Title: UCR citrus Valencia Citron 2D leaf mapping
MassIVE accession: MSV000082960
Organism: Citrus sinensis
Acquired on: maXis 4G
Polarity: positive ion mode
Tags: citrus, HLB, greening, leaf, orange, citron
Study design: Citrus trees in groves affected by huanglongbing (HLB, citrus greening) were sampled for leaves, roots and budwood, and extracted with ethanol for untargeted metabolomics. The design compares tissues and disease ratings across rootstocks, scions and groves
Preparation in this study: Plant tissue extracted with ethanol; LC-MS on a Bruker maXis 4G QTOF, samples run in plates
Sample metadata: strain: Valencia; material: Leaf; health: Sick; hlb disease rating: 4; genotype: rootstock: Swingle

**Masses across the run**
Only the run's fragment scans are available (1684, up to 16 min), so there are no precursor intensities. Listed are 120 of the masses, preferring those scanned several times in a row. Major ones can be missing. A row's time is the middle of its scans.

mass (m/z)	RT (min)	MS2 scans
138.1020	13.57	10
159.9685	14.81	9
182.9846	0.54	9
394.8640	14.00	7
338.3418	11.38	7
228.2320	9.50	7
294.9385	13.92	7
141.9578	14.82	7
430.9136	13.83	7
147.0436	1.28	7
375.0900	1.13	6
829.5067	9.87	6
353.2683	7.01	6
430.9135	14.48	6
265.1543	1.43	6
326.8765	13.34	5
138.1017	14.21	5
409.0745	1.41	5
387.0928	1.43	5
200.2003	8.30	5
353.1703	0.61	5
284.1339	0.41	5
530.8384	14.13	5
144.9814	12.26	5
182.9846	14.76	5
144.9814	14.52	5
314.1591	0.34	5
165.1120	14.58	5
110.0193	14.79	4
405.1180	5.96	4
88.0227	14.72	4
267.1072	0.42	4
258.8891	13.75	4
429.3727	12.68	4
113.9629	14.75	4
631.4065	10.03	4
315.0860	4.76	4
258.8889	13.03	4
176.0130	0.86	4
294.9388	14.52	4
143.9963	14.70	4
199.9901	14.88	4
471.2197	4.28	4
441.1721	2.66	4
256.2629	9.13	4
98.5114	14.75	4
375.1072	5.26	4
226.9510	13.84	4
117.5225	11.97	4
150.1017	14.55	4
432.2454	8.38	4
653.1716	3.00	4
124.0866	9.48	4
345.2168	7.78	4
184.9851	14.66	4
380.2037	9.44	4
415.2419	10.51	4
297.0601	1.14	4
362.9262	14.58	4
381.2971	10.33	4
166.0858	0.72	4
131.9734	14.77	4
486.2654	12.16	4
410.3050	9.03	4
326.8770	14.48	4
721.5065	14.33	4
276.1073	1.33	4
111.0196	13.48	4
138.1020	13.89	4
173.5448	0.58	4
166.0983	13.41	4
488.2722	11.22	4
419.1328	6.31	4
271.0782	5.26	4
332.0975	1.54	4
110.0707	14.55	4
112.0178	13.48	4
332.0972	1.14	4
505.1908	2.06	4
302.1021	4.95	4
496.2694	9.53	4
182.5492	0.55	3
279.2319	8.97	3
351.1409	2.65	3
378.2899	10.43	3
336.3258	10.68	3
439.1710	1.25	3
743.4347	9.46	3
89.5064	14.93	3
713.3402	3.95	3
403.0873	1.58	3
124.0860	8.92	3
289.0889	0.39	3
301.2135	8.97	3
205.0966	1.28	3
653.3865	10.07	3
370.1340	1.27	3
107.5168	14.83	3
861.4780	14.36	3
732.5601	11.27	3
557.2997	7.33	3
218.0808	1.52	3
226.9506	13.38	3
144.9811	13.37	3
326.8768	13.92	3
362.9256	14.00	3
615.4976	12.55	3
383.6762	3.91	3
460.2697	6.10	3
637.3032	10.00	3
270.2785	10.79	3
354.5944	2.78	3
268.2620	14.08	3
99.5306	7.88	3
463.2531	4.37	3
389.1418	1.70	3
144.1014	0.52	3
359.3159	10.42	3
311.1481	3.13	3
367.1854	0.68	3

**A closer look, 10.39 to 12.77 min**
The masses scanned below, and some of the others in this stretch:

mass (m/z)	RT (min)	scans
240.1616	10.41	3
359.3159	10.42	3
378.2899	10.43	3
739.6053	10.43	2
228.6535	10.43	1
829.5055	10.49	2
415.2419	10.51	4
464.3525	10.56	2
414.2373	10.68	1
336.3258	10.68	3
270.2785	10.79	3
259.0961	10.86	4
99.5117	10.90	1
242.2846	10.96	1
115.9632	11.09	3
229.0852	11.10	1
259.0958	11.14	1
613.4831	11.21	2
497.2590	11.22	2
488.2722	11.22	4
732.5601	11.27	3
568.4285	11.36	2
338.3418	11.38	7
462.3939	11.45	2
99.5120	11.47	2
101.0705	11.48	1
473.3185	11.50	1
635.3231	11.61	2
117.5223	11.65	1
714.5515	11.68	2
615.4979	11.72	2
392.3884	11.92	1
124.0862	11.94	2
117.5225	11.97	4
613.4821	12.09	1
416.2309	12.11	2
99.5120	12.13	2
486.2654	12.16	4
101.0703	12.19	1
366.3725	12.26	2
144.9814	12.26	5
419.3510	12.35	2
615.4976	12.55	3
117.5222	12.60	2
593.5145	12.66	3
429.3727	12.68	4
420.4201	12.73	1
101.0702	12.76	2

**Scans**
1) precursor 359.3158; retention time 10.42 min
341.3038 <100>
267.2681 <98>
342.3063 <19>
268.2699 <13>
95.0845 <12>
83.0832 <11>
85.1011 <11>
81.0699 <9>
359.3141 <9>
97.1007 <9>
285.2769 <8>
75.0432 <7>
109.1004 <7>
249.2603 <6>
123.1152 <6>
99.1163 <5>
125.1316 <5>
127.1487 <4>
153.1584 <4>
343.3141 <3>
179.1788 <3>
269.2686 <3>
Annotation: The ion is C21H43O4+. Confidence 1.00.
Assigned peaks:
- 359.3141 = precursor
- 341.3038 = C21H41O3+ (H2O lost)
- 285.2769 = C18H37O2+ (C3H6O2 lost)
- 267.2681 = C18H35O+ (C3H8O3 lost)
- 125.1316 = C9H17+
- 123.1152 = C9H15+
- 109.1004 = C8H13+
- 99.1163 = C7H15+
- 97.1007 = C7H13+
- 95.0845 = C7H11+
- 85.1011 = C6H13+
- 81.0699 = C6H9+
- 75.0432 = C3H7O2+

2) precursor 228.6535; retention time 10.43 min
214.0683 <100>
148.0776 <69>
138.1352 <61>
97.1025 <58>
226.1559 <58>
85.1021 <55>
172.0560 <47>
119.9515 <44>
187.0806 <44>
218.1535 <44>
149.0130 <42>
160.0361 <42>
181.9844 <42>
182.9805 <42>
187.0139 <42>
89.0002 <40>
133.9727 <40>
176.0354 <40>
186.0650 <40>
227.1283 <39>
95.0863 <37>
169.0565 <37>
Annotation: No formula scored well. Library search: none.

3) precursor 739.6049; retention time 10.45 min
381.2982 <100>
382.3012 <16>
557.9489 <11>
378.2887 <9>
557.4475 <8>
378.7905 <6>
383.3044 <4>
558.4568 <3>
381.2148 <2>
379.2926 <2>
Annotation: The ion is C42H84NaO8+. Confidence 0.97.

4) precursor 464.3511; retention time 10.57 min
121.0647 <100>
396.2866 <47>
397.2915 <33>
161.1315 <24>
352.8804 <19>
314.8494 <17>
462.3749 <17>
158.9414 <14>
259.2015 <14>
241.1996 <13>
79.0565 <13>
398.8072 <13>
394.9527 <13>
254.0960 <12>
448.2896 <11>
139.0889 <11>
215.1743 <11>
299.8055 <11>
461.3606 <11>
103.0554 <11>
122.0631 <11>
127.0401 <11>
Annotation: Precursor loses C5H8 to 396.2866. No formula scored well. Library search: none.

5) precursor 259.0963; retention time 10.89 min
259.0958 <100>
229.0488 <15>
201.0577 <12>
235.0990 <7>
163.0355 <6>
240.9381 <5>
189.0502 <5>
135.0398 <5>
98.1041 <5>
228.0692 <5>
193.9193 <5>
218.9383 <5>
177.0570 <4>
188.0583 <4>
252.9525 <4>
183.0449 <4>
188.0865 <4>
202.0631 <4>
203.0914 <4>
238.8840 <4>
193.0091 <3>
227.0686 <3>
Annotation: Best ion formula, uncertain: C15H15O4+.

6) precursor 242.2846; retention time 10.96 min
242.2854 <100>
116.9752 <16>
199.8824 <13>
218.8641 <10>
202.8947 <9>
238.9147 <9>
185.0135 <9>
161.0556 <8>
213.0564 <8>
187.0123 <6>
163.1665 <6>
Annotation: Best ion formula, uncertain: C16H36N+.

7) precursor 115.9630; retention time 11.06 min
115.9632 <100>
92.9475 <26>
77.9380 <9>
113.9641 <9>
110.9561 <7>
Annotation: Reads as inorganic or metal-containing ion. Confidence 0.80.

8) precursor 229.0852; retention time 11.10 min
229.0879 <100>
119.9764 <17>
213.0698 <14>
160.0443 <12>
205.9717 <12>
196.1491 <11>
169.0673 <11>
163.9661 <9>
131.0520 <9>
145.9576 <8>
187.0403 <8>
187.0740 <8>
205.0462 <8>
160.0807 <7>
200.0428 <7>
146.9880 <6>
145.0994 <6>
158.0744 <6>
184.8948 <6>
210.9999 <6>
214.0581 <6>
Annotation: The ion is C14H13O3+. This scan alone may not settle the call.

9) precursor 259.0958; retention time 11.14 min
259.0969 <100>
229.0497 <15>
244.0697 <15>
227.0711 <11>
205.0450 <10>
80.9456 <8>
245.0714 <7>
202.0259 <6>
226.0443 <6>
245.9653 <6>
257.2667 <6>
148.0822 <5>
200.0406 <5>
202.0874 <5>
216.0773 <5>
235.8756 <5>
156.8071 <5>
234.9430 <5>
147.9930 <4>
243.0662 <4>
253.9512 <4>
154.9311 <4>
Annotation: Best ion formula, uncertain: C15H15O4+.

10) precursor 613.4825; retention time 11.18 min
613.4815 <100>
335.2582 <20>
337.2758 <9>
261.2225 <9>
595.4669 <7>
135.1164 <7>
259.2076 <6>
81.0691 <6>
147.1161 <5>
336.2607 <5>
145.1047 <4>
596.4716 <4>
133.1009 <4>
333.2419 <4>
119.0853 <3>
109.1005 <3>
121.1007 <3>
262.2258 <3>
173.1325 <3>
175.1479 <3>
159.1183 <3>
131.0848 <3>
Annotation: Ion C39H65O5+, likely [M+H]+ of C39H64O5; structure open. Confidence 0.91. Class: Glycerolipids.
Assigned peaks:
- 613.4815 = precursor
- 595.4669 = C39H63O4+ (H2O lost)
- 337.2758 = C21H37O3+
- 335.2582 = C21H35O3+
- 333.2419 = C21H33O3+
- 261.2225 = C18H29O+
- 259.2076 = C18H27O+
- 175.1479 = C13H19+
- 173.1325 = C13H17+
- 147.1161 = C11H15+
- 135.1164 = C10H15+
- 133.1009 = C10H13+
- 131.0848 = C10H11+
- 121.1007 = C9H13+
- 119.0853 = C9H11+
- 109.1005 = C8H13+
- 81.0691 = C6H9+

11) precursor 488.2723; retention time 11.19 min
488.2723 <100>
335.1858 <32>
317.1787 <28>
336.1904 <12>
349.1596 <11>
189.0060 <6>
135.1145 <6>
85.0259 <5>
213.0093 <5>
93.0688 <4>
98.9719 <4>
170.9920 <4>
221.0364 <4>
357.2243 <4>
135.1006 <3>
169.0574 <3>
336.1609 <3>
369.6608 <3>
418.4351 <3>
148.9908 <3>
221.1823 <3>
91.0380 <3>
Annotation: Fragments with one fitting formula: 135.1006 C6H15O3+, 91.0380 C3H7O3+. No formula scored well. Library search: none.

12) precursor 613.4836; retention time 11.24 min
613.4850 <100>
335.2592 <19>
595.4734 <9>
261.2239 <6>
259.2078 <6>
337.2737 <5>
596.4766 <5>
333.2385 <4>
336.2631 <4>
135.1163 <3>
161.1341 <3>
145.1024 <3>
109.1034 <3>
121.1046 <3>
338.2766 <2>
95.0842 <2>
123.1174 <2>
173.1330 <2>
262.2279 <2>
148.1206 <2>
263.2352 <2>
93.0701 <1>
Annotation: Ion C39H65O5+, likely [M+H]+ of C39H64O5; structure open. Confidence 0.90. Class: Glycerolipids. This scan alone may not settle the call.
Assigned peaks:
- 613.4850 = precursor
- 595.4734 = C39H63O4+ (H2O lost)
- 337.2737 = C21H37O3+
- 335.2592 = C21H35O3+
- 263.2352 = C18H31O+
- 259.2078 = C18H27O+
- 173.1330 = C13H17+
- 145.1024 = C11H13+
- 135.1163 = C10H15+
- 123.1174 = C9H15+
- 95.0842 = C7H11+
- 93.0701 = C7H9+

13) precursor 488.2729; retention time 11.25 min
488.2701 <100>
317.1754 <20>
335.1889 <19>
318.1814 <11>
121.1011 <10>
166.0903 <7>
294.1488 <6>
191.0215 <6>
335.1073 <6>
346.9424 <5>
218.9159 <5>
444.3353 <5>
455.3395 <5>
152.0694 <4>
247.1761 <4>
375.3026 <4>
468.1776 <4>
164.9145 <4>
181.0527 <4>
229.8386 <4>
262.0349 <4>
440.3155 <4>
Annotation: Fragments with one fitting formula: 121.1011 C9H13+. No formula scored well. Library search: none.

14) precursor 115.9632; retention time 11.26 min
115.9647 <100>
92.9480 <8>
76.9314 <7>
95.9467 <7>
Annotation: Reads as inorganic or metal-containing ion. This scan alone may not settle the call. Confidence 0.74.

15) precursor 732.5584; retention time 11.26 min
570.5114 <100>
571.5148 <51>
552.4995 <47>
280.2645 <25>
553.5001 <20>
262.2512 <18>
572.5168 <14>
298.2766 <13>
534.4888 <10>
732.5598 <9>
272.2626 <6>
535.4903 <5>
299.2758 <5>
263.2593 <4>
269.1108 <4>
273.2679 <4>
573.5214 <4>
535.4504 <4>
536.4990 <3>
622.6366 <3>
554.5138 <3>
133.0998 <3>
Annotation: Ion C40H78NO10+, likely [M+H]+ of C40H77NO10; structure open. Confidence 0.95.
Assigned peaks:
- 732.5598 = precursor
- 570.5114 = C34H68NO5+
- 552.4995 = C34H66NO4+
- 535.4903 = C38H63O+
- 534.4888 = C34H64NO3+
- 299.2758 = C22H35+
- 280.2645 = C18H34NO+
- 262.2512 = C18H32N+

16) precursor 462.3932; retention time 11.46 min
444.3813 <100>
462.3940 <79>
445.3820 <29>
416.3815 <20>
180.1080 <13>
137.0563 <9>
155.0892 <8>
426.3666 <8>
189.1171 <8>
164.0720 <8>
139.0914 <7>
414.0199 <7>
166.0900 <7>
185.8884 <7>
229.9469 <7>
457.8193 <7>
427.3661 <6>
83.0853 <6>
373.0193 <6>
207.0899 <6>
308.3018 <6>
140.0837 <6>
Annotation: Best ion formula, uncertain: C29H52NO3+. Confidence 0.83.
Assigned peaks:
- 462.3940 = precursor
- 444.3813 = C29H50NO2+ (H2O lost)
- 83.0853 = C6H11+

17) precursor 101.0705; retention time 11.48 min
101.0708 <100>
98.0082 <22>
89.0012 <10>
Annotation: Best ion formula, uncertain: C4H9N2O+. This scan alone may not settle the call.

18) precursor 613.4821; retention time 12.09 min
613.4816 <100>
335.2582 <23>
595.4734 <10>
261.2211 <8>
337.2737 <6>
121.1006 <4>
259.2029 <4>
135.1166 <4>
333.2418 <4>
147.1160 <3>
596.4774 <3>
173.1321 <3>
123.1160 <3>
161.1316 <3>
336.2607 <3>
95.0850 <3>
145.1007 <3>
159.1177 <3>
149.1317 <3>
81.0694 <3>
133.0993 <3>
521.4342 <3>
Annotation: The ion is C39H65O5+. Confidence 1.00. Class: Glycerolipids.
Assigned peaks:
- 613.4816 = precursor
- 595.4734 = C39H63O4+ (H2O lost)
- 521.4342 = C36H57O2+ (C3H8O3 lost)
- 337.2737 = C21H37O3+
- 335.2582 = C21H35O3+
- 333.2418 = C21H33O3+
- 261.2211 = C18H29O+
- 173.1321 = C13H17+
- 161.1316 = C12H17+
- 159.1177 = C12H15+
- 149.1317 = C11H17+
- 147.1160 = C11H15+
- 145.1007 = C11H13+
- 135.1166 = C10H15+
- 123.1160 = C9H15+
- 121.1006 = C9H13+
- 95.0850 = C7H11+
- 81.0694 = C6H9+

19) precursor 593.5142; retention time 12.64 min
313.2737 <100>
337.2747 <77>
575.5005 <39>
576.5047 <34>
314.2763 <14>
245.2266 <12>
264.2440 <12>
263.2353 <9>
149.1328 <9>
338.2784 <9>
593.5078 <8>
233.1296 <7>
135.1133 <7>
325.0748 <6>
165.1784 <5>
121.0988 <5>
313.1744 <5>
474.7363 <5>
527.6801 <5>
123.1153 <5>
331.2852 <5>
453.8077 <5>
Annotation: Ion C37H69O5+, likely [M+H]+ of C37H68O5; structure open. Confidence 0.95.
Assigned peaks:
- 593.5078 = precursor
- 575.5005 = C37H67O4+ (H2O lost)
- 337.2747 = C21H37O3+
- 331.2852 = C19H39O4+
- 313.2737 = C19H37O3+
- 263.2353 = C18H31O+
- 245.2266 = C18H29+
- 149.1328 = C11H17+
- 123.1153 = C9H15+

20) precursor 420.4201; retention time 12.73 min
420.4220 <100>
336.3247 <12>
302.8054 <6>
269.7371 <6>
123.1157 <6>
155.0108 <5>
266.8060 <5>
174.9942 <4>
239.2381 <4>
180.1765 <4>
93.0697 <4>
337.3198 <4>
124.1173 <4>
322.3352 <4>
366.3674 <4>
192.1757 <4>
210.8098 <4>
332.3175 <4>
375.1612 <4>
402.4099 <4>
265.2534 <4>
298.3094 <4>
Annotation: Precursor loses H2O to 402.4099. Fragments with one fitting formula: 93.0697 C7H9+. No formula scored well. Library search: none.

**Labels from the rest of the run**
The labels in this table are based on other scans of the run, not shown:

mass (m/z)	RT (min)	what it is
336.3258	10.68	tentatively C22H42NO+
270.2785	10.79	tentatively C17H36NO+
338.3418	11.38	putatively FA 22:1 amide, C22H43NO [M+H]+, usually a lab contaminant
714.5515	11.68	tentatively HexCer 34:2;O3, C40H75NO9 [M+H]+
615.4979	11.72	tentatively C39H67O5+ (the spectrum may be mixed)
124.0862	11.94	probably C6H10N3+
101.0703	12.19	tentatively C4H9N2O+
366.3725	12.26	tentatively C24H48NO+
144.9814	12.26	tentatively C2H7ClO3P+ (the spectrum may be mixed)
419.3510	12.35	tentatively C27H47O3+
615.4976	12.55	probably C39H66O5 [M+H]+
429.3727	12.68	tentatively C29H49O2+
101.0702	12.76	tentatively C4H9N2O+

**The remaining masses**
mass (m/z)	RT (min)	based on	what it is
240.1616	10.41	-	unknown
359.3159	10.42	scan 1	C21H43O4+
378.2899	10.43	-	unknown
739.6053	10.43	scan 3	C42H84NaO8+
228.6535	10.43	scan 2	unknown
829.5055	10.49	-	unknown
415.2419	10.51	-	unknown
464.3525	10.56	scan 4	unknown
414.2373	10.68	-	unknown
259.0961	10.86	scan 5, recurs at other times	tentatively C15H15O4+ (perhaps background, or a peak's tail)
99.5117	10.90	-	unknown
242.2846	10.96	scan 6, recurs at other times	tentatively C16H36N+ (perhaps background, or a peak's tail)
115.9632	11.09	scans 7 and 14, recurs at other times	probably an inorganic or metal-containing ion (perhaps background, or a peak's tail)
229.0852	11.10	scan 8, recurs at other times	probably C14H13O3+ (perhaps background, or a peak's tail)
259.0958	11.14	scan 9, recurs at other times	tentatively C15H15O4+ (perhaps background, or a peak's tail)
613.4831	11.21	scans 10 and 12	probably C39H64O5 [M+H]+
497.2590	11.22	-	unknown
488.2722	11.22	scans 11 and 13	unknown
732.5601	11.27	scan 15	probably C40H77NO10 [M+H]+
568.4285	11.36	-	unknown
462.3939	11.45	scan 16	tentatively C29H52NO3+
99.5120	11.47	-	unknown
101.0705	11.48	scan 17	tentatively C4H9N2O+
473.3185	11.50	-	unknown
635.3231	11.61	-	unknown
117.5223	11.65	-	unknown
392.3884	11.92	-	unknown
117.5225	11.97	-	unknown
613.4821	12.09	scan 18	C39H65O5+
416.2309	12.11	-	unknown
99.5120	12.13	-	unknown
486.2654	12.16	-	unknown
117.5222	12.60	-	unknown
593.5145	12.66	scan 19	probably C37H68O5 [M+H]+
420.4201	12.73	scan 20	unknown